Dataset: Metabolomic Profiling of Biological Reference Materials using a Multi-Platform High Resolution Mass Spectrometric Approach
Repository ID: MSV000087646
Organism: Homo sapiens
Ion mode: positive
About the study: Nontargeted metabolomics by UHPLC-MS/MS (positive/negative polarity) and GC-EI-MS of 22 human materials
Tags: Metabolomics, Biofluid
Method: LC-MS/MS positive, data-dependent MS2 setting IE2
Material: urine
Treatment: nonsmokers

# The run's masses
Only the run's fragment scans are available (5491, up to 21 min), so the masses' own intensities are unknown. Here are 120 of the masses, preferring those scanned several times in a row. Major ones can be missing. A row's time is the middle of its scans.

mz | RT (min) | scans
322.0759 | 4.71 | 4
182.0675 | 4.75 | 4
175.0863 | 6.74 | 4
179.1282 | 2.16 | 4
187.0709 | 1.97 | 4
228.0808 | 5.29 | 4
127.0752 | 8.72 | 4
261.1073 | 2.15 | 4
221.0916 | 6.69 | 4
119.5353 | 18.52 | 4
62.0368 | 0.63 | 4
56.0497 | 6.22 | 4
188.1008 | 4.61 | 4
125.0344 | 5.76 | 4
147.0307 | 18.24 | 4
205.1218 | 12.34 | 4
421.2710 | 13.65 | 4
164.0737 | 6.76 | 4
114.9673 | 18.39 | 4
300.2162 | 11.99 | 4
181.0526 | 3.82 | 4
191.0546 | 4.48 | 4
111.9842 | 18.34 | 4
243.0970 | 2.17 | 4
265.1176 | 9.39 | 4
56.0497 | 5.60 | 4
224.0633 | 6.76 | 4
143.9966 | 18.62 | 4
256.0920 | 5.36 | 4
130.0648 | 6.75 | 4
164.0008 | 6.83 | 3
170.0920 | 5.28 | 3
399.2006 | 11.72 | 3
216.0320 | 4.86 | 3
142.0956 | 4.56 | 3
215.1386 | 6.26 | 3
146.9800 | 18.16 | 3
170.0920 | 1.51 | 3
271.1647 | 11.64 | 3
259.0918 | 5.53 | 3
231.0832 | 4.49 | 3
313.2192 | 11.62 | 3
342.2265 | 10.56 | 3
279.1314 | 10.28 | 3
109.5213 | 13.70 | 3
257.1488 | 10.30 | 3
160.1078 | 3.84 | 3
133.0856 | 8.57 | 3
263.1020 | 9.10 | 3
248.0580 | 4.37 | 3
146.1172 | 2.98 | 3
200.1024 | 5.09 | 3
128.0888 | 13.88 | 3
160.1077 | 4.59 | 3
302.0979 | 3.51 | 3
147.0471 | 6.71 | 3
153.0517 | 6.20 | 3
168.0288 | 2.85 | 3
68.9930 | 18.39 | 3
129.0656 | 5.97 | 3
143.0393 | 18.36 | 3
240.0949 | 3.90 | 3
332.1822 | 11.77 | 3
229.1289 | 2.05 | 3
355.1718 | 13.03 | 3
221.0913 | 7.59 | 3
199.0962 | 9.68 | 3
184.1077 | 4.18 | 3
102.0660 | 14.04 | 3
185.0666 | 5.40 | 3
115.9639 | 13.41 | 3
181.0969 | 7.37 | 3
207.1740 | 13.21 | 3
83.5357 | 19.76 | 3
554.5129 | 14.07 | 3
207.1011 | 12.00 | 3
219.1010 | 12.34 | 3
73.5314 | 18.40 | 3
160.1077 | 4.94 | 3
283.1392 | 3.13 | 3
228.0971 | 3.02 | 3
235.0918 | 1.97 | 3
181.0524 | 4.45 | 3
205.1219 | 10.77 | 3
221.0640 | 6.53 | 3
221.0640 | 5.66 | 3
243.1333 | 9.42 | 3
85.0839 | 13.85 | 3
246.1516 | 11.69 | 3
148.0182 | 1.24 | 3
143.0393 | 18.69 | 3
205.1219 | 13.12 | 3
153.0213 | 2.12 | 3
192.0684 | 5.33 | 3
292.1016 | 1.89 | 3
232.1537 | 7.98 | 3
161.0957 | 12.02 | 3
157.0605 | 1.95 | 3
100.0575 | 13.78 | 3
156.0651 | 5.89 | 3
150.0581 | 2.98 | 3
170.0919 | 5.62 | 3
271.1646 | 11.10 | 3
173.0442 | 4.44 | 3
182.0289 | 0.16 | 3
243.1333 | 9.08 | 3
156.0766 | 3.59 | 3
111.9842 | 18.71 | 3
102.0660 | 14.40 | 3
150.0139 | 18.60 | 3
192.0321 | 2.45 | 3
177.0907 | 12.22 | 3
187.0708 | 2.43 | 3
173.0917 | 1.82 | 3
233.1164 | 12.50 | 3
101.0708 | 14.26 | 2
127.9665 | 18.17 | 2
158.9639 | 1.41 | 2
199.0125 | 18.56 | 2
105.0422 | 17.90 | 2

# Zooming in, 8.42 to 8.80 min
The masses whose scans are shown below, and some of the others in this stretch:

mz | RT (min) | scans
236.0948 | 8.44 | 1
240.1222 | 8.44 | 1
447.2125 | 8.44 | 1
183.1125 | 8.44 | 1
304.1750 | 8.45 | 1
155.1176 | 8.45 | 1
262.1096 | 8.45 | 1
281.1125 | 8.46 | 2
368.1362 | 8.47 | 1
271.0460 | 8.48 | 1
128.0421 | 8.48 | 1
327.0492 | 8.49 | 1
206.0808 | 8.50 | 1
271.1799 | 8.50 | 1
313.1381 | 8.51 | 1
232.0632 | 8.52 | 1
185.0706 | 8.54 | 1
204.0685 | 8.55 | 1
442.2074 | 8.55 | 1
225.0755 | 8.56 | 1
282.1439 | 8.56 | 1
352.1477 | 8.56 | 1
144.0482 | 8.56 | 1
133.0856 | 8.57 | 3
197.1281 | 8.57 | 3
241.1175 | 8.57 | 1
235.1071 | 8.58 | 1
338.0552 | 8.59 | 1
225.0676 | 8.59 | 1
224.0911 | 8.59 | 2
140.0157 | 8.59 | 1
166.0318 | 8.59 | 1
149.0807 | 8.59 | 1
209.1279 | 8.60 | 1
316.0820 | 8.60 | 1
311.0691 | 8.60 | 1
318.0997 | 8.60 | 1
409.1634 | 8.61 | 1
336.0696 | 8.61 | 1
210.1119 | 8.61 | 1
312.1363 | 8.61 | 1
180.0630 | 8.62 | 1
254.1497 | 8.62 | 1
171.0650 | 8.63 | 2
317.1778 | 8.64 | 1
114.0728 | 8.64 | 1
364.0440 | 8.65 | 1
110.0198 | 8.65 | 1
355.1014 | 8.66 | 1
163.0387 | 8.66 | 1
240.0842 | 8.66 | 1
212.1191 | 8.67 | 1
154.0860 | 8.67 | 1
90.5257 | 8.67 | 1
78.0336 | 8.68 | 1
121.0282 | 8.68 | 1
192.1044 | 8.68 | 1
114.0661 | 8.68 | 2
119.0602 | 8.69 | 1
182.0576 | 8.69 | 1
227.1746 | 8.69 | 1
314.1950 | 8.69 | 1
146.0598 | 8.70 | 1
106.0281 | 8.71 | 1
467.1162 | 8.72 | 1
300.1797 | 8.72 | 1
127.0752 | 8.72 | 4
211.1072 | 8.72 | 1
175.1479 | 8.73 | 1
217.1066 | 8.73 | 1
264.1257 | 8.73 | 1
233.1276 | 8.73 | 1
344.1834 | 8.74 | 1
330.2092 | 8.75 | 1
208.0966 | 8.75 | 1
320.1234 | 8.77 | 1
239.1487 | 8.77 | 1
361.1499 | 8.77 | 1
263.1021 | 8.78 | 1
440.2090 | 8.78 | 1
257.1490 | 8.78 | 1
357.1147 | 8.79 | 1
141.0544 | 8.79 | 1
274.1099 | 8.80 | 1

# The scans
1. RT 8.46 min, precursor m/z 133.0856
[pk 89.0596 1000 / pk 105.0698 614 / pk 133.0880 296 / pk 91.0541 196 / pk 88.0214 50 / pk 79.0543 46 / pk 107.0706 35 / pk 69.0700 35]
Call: Composition C6H13O3+; not identified further.
Annotated peaks:
  m/z 89.0596 C4H9O2+ loss of C2H4O
  m/z 79.0543 C6H7+ loss of 3 H2O

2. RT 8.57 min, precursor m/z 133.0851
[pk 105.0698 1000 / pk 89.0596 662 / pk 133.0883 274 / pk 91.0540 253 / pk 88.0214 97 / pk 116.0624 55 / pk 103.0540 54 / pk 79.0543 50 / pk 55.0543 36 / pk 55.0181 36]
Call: Composition C6H13O3+; not identified further.

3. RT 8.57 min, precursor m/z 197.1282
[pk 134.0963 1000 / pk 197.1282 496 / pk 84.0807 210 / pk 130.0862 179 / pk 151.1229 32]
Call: Composition C10H17N2O2+; not identified further.
Annotated peaks:
  m/z 197.1282 precursor
  m/z 134.0963 C9H12N+ loss of CH5NO2
  m/z 130.0862 C6H12NO2+ loss of C4H5N
  m/z 84.0807 C5H10N+

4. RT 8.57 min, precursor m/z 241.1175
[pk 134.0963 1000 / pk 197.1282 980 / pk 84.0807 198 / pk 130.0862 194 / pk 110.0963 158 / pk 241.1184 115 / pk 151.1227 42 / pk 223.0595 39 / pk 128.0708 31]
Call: Best ion formula, uncertain: C11H17N2O4+. This scan alone may not settle the call.
Annotated peaks:
  m/z 241.1184 precursor
  m/z 197.1282 C10H17N2O2+ loss of CO2
  m/z 151.1227 C9H15N2+ loss of C2H2O4
  m/z 134.0963 C9H12N+
  m/z 130.0862 C6H12NO2+
  m/z 110.0963 C7H12N+
  m/z 84.0807 C5H10N+

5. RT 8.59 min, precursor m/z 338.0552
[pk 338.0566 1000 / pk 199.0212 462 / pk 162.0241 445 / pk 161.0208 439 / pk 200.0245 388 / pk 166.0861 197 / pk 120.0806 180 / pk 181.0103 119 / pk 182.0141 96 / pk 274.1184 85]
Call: Losses from the precursor: C6H8O6 to 162.0241. By mass alone: 166.0861 C9H12NO2+, 120.0806 C8H10N+. Commonly read as 120.0806 (phenylalanine immonium), though other structures fit.

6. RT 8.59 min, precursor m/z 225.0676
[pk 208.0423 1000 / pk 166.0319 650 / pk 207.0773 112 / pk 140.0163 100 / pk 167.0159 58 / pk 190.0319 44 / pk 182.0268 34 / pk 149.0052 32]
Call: Likely formula C10H12N2O2S ([M+H]+, ion C10H13N2O2S+).
Annotated peaks:
  m/z 208.0423 C10H10NO2S+ loss of NH3
  m/z 190.0319 C10H8NOS+ loss of H2O + NH3
  m/z 167.0159 C8H7O2S+ loss of C2H6N2
  m/z 166.0319 C8H8NOS+ loss of C2H5NO
  m/z 140.0163 C6H6NOS+ loss of C4H7NO

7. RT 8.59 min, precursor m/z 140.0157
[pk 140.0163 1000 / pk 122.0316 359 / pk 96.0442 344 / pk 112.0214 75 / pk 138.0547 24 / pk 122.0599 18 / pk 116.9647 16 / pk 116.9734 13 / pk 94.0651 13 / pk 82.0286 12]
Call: Best ion formula, uncertain: C6H6NOS+.
Annotated peaks:
  m/z 140.0163 precursor
  m/z 112.0214 C5H6NS+ loss of CO
  m/z 96.0442 C5H6NO+ loss of CS

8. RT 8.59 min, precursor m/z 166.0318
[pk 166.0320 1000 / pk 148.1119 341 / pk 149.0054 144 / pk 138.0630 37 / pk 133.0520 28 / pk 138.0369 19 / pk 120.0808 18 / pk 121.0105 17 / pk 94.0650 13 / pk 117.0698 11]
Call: Composition C8H8NOS+; not identified further.

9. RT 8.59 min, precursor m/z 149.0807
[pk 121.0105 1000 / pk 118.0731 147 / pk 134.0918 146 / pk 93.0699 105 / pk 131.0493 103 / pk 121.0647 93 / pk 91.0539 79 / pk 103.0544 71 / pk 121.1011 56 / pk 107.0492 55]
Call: Best ion formula, uncertain: C6H13O4+.

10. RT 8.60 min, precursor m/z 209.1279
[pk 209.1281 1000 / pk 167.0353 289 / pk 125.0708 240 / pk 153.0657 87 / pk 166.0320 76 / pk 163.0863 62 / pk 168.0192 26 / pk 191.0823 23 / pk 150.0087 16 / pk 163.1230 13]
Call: Composition C11H17N2O2+; not identified further. This scan alone may not settle the call.
Annotated peaks:
  m/z 209.1281 precursor
  m/z 163.1230 C10H15N2+ loss of CH2O2
  m/z 163.0863 C9H11N2O+ loss of C2H6O
  m/z 153.0657 C7H9N2O2+ loss of C4H8
  m/z 125.0708 C6H9N2O+ loss of C5H8O

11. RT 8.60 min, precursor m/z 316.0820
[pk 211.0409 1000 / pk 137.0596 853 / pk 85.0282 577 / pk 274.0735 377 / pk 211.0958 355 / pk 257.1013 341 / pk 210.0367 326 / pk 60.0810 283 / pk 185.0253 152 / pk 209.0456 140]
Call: By mass alone: 137.0596 C8H9O2+, 85.0282 C4H5O2+, 60.0810 C3H10N+. Commonly read as 85.0282 (the acylcarnitine marker), though other structures fit.

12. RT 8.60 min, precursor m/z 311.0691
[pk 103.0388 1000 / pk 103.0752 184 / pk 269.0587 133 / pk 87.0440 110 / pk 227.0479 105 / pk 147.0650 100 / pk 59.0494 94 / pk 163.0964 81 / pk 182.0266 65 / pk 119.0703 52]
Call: Losses from the precursor: C2H2O to 269.0587. Candidate ion formulas, none certain: C13H15N2O5S+, score 0.75. If right, neutral C13H14N2O5S, [M+H]+. Assuming C13H15N2O5S+: peaks explained: 269.0587 C11H13N2O4S+, 227.0479 C9H11N2O3S+, 182.0266 C8H8NO2S+, 147.0650 C6H11O4+, 119.0703 C5H11O3+, 103.0752 C5H11O2+, 103.0388 C4H7O3+, 87.0440 C4H7O2+, 59.0494 C3H7O+.

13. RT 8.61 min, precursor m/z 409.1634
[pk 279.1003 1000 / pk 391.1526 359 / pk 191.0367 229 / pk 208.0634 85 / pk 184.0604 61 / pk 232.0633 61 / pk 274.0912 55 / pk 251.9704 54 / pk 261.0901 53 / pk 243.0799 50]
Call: Likely formula C16H28N2O8S ([M+H]+, ion C16H29N2O8S+). This scan alone may not settle the call.
Annotated peaks:
  m/z 391.1526 C16H27N2O7S+ loss of H2O
  m/z 279.1003 C10H19N2O5S+
  m/z 274.0912 C11H16NO7+
  m/z 261.0901 C10H17N2O4S+
  m/z 243.0799 C10H15N2O3S+
  m/z 232.0633 C9H14NO4S+
  m/z 208.0634 C7H14NO4S+
  m/z 191.0367 C7H11O4S+
  m/z 184.0604 C8H10NO4+

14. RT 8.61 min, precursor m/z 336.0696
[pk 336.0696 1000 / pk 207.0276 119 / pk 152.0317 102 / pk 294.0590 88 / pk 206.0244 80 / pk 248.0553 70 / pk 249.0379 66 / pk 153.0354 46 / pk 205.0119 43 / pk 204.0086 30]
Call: Best ion formula, uncertain: C13H16N2NaO5S+. The selected precursor is its M+1 isotope peak.

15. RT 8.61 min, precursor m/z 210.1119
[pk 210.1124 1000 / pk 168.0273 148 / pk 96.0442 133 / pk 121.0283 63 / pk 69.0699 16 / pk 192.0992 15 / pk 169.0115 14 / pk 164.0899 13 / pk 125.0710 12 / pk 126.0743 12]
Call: Likely formula C11H15NO3 ([M+H]+, ion C11H16NO3+).
Annotated peaks:
  m/z 210.1124 precursor
  m/z 121.0283 C7H5O2+ loss of C4H11NO
  m/z 96.0442 C5H6NO+
  m/z 69.0699 C5H9+

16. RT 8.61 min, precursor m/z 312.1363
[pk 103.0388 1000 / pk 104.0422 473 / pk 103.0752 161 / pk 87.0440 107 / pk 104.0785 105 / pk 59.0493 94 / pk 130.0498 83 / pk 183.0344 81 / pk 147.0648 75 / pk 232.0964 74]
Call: By mass alone: 130.0498 C5H8NO3+, 103.0752 C5H11O2+, 103.0388 C4H7O3+, 87.0440 C4H7O2+, 59.0493 C3H7O+.

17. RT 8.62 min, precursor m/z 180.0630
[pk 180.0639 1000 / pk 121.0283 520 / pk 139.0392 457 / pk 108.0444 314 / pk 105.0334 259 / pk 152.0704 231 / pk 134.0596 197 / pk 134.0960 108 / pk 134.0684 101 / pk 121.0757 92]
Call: Likely formula C7H11NO3 ([M+Na]+, ion C7H11NNaO3+). Another ion of the same compound would help confirm this.
Annotated peaks:
  m/z 180.0639 precursor
  m/z 139.0392 C7H7O3+
  m/z 121.0283 C7H5O2+
  m/z 108.0444 C6H6NO+
  m/z 105.0334 C7H5O+

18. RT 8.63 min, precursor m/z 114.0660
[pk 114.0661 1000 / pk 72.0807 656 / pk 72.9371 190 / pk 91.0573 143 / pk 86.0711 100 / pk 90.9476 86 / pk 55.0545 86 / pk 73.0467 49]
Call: Composition C4H8N3O+; not identified further. This scan alone may not settle the call.

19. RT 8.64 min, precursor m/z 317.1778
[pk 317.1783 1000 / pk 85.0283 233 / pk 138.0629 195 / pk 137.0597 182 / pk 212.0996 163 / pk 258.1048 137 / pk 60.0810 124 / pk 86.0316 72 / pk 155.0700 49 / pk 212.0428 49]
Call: Losses from the precursor: C3H9N to 258.1048. By mass alone: 155.0700 C8H11O3+, 85.0283 C4H5O2+, 60.0810 C3H10N+. Commonly read as 85.0283 (the acylcarnitine marker), though other structures fit.

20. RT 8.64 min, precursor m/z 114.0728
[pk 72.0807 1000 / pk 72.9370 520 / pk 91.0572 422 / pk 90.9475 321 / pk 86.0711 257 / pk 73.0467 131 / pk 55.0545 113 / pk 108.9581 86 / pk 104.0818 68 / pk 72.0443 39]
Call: No annotation.

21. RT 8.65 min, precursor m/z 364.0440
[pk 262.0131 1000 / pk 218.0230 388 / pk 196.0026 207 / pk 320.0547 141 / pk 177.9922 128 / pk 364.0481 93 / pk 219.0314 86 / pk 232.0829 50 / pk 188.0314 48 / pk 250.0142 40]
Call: Losses from the precursor: CO2 to 320.0547. Candidate ion formulas, none certain: C11H14N3O9S+, score 0.61. If right, neutral C11H13N3O9S, [M+H]+. Assuming C11H14N3O9S+: assigned ions: 320.0547 C10H14N3O7S+, 262.0131 C7H8N3O6S+, 219.0314 C8H11O5S+, 218.0230 C6H8N3O4S+, 177.9922 C3H4N3O4S+.

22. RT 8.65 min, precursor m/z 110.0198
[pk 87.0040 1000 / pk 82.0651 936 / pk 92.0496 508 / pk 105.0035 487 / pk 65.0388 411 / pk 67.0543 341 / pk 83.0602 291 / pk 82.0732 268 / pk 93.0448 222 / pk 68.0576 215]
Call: Reads as inorganic or metal-containing ion. This scan alone may not settle the call.

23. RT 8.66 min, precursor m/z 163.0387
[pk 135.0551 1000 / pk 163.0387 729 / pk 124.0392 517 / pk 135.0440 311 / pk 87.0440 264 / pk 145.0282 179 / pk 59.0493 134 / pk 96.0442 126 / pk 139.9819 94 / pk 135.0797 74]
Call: Likely formula C9H6O3 ([M+H]+, ion C9H7O3+).

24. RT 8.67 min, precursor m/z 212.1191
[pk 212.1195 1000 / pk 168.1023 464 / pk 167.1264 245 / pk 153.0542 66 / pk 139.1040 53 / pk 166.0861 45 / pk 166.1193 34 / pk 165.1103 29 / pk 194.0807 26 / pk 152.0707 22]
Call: Not annotated.

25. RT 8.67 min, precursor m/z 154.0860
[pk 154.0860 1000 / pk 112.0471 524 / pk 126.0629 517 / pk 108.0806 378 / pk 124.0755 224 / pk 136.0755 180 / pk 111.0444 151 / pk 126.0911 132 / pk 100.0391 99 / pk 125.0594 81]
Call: Composition C8H12NO2+; not identified further.
Annotated peaks:
  m/z 154.0860 precursor
  m/z 136.0755 C8H10NO+ loss of H2O
  m/z 126.0911 C7H12NO+ loss of CO
  m/z 125.0594 C7H9O2+ loss of CH3N
  m/z 124.0755 C7H10NO+ loss of CH2O
  m/z 111.0444 C6H7O2+ loss of C2H5N
  m/z 108.0806 C7H10N+ loss of CH2O2
  m/z 100.0391 C4H6NO2+ loss of C4H6

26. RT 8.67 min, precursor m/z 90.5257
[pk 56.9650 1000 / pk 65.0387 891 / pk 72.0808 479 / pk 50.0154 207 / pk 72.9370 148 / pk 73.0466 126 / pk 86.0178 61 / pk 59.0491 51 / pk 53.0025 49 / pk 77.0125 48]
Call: Not annotated.

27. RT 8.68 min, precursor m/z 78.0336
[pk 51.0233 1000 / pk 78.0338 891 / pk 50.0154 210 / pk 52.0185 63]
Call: Best ion formula, uncertain: C5H4N+.
Annotated peaks:
  m/z 78.0338 precursor
  m/z 51.0233 C4H3+ loss of HCN
  m/z 50.0154 C4H2+•

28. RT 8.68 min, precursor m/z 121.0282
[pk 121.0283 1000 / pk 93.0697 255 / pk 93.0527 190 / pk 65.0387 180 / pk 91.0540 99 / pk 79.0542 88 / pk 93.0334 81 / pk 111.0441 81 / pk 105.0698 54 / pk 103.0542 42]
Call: Composition C7H5O2+; not identified further.

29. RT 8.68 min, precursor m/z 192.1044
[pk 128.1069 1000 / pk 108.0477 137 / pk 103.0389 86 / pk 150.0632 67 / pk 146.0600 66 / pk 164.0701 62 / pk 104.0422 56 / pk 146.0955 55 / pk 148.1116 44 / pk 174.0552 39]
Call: Best ion formula, uncertain: C8H18NO2S+. This scan alone may not settle the call.
Possible structures for C8H17NO2S [M+H]+ (probability):
  12% 6-(2-aminoethylsulfanyl)hexanoic acid, NCCSCCCCCC(=O)O
  4% O=C(O)CCCCCNCCS (in silico)
  84% not listed
Annotated peaks:
  m/z 128.1069 C7H14NO+ loss of CH4OS
  m/z 108.0477 C3H10NOS+ loss of C5H8O

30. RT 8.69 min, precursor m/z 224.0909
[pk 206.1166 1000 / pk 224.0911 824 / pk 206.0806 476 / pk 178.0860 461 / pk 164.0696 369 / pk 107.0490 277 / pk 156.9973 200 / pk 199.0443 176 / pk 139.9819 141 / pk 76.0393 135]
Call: Best ion formula, uncertain: C11H14NO4+.
Annotated peaks:
  m/z 224.0911 precursor
  m/z 206.0806 C11H12NO3+ loss of H2O
  m/z 178.0860 C10H12NO2+ loss of CH2O2
  m/z 164.0696 C9H10NO2+ loss of C2H4O2
  m/z 107.0490 C7H7O+
  m/z 76.0393 C2H6NO2+

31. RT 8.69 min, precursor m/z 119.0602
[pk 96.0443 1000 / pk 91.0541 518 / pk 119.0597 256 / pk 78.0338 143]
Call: Composition C7H7N2+; not identified further.

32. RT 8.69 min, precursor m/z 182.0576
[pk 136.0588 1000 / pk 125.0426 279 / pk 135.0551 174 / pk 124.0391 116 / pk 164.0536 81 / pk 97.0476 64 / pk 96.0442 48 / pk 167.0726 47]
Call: Best ion formula, uncertain: C6H13ClNO3+. Another ion of the same compound would help confirm this. Some main peaks are unassigned, so the spectrum may be mixed.

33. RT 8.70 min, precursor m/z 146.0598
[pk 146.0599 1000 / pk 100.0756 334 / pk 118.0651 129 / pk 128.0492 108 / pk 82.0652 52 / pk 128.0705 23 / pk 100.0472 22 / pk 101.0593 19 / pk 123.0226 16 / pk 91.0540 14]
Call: Composition C9H8NO+; not identified further.

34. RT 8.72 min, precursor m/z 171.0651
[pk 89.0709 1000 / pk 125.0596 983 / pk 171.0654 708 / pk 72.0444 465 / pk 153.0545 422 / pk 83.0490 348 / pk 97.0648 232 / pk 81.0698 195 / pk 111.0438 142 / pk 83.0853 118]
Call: Likely formula C8H10O4 ([M+H]+, ion C8H11O4+).
Annotated peaks:
  m/z 171.0654 precursor
  m/z 153.0545 C8H9O3+ loss of H2O
  m/z 125.0596 C7H9O2+ loss of CH2O2
  m/z 111.0438 C6H7O2+ loss of C2H4O2
  m/z 97.0648 C6H9O+ loss of C2H2O3
  m/z 83.0853 C6H11+ loss of C2O4
  m/z 83.0490 C5H7O+ loss of C3H4O3
  m/z 81.0698 C6H9+ loss of C2H2O4

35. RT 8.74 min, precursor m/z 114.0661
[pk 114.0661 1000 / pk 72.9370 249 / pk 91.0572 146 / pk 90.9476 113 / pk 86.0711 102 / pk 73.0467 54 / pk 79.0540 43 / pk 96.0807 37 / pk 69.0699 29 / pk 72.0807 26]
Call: Composition C4H8N3O+; not identified further. This scan alone may not settle the call.

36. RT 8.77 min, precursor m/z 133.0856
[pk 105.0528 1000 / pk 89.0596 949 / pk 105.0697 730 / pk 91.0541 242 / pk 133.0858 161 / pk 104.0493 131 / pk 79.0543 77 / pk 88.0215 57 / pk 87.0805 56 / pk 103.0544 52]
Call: Composition C6H13O3+; not identified further. May be an in-source fragment.

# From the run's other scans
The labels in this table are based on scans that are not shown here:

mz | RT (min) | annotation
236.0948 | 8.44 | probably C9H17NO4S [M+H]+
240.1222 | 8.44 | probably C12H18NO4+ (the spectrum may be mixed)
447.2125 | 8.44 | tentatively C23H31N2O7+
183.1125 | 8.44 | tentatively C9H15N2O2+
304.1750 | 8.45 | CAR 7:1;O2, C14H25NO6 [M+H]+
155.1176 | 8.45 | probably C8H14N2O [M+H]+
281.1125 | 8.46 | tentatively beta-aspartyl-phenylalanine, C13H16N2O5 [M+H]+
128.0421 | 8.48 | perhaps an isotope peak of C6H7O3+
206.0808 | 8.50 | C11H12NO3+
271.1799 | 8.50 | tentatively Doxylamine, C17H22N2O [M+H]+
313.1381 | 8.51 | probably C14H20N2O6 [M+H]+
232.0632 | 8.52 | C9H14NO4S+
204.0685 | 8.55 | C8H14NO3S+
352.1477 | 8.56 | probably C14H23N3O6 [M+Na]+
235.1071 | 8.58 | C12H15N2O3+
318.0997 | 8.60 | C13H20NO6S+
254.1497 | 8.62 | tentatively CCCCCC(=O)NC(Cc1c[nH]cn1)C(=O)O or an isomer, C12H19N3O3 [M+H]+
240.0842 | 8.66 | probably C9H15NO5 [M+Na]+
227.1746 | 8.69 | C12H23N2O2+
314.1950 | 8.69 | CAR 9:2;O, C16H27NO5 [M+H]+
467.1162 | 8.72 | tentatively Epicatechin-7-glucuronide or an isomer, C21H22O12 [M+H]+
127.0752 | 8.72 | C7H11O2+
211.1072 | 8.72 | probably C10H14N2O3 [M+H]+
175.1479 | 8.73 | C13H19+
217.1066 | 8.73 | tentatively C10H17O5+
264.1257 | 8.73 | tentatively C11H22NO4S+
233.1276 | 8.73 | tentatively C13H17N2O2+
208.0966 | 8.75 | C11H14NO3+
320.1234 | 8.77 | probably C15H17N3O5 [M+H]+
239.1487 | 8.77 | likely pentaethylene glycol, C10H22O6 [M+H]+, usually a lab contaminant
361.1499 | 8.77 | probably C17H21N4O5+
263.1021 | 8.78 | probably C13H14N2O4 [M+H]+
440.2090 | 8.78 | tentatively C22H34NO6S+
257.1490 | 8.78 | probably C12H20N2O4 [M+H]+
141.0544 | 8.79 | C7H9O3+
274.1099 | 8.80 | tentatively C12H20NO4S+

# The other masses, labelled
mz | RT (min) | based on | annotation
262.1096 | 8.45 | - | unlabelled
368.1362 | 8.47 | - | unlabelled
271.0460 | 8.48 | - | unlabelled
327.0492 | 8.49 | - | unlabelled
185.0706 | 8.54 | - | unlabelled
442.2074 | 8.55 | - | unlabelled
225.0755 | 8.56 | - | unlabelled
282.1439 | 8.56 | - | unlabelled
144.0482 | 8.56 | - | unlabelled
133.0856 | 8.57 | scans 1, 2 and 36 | C6H13O3+
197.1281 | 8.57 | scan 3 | C10H17N2O2+
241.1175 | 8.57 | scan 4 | tentatively C11H17N2O4+
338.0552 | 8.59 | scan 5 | unlabelled
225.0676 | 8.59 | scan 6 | probably C10H12N2O2S [M+H]+
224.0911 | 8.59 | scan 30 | tentatively C11H14NO4+
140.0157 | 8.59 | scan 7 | tentatively C6H6NOS+
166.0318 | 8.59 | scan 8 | probably C8H8NOS+
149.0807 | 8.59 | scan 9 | tentatively C6H13O4+
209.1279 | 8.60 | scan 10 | probably C11H17N2O2+
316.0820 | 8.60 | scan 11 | unlabelled
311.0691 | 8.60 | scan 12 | unlabelled
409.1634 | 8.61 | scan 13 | probably C16H28N2O8S [M+H]+
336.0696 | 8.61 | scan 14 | perhaps an isotope peak of C13H16N2NaO5S+
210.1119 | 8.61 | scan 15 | probably C11H15NO3 [M+H]+
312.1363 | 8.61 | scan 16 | unlabelled
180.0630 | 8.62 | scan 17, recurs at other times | probably C7H11NO3 [M+Na]+ (perhaps background, or a peak's tail)
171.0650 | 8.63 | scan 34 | probably C8H10O4 [M+H]+
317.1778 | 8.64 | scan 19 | unlabelled
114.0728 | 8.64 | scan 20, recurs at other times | unlabelled (perhaps background, or a peak's tail)
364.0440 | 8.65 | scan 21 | unlabelled
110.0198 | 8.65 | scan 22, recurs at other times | probably an inorganic or metal-containing ion (perhaps background, or a peak's tail)
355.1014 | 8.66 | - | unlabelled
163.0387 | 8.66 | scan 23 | probably C9H6O3 [M+H]+
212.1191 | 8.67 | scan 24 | unlabelled
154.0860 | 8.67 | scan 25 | C8H12NO2+
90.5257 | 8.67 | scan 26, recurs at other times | unlabelled (perhaps background, or a peak's tail)
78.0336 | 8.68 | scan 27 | tentatively C5H4N+
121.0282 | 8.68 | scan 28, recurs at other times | probably C7H5O2+ (perhaps background, or a peak's tail)
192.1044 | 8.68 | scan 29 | tentatively C8H18NO2S+
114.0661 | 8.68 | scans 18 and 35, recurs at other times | probably C4H8N3O+ (perhaps background, or a peak's tail)
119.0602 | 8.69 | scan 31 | probably C7H7N2+
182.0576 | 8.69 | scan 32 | tentatively C6H13ClNO3+ (the spectrum may be mixed)
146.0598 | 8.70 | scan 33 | probably C9H8NO+
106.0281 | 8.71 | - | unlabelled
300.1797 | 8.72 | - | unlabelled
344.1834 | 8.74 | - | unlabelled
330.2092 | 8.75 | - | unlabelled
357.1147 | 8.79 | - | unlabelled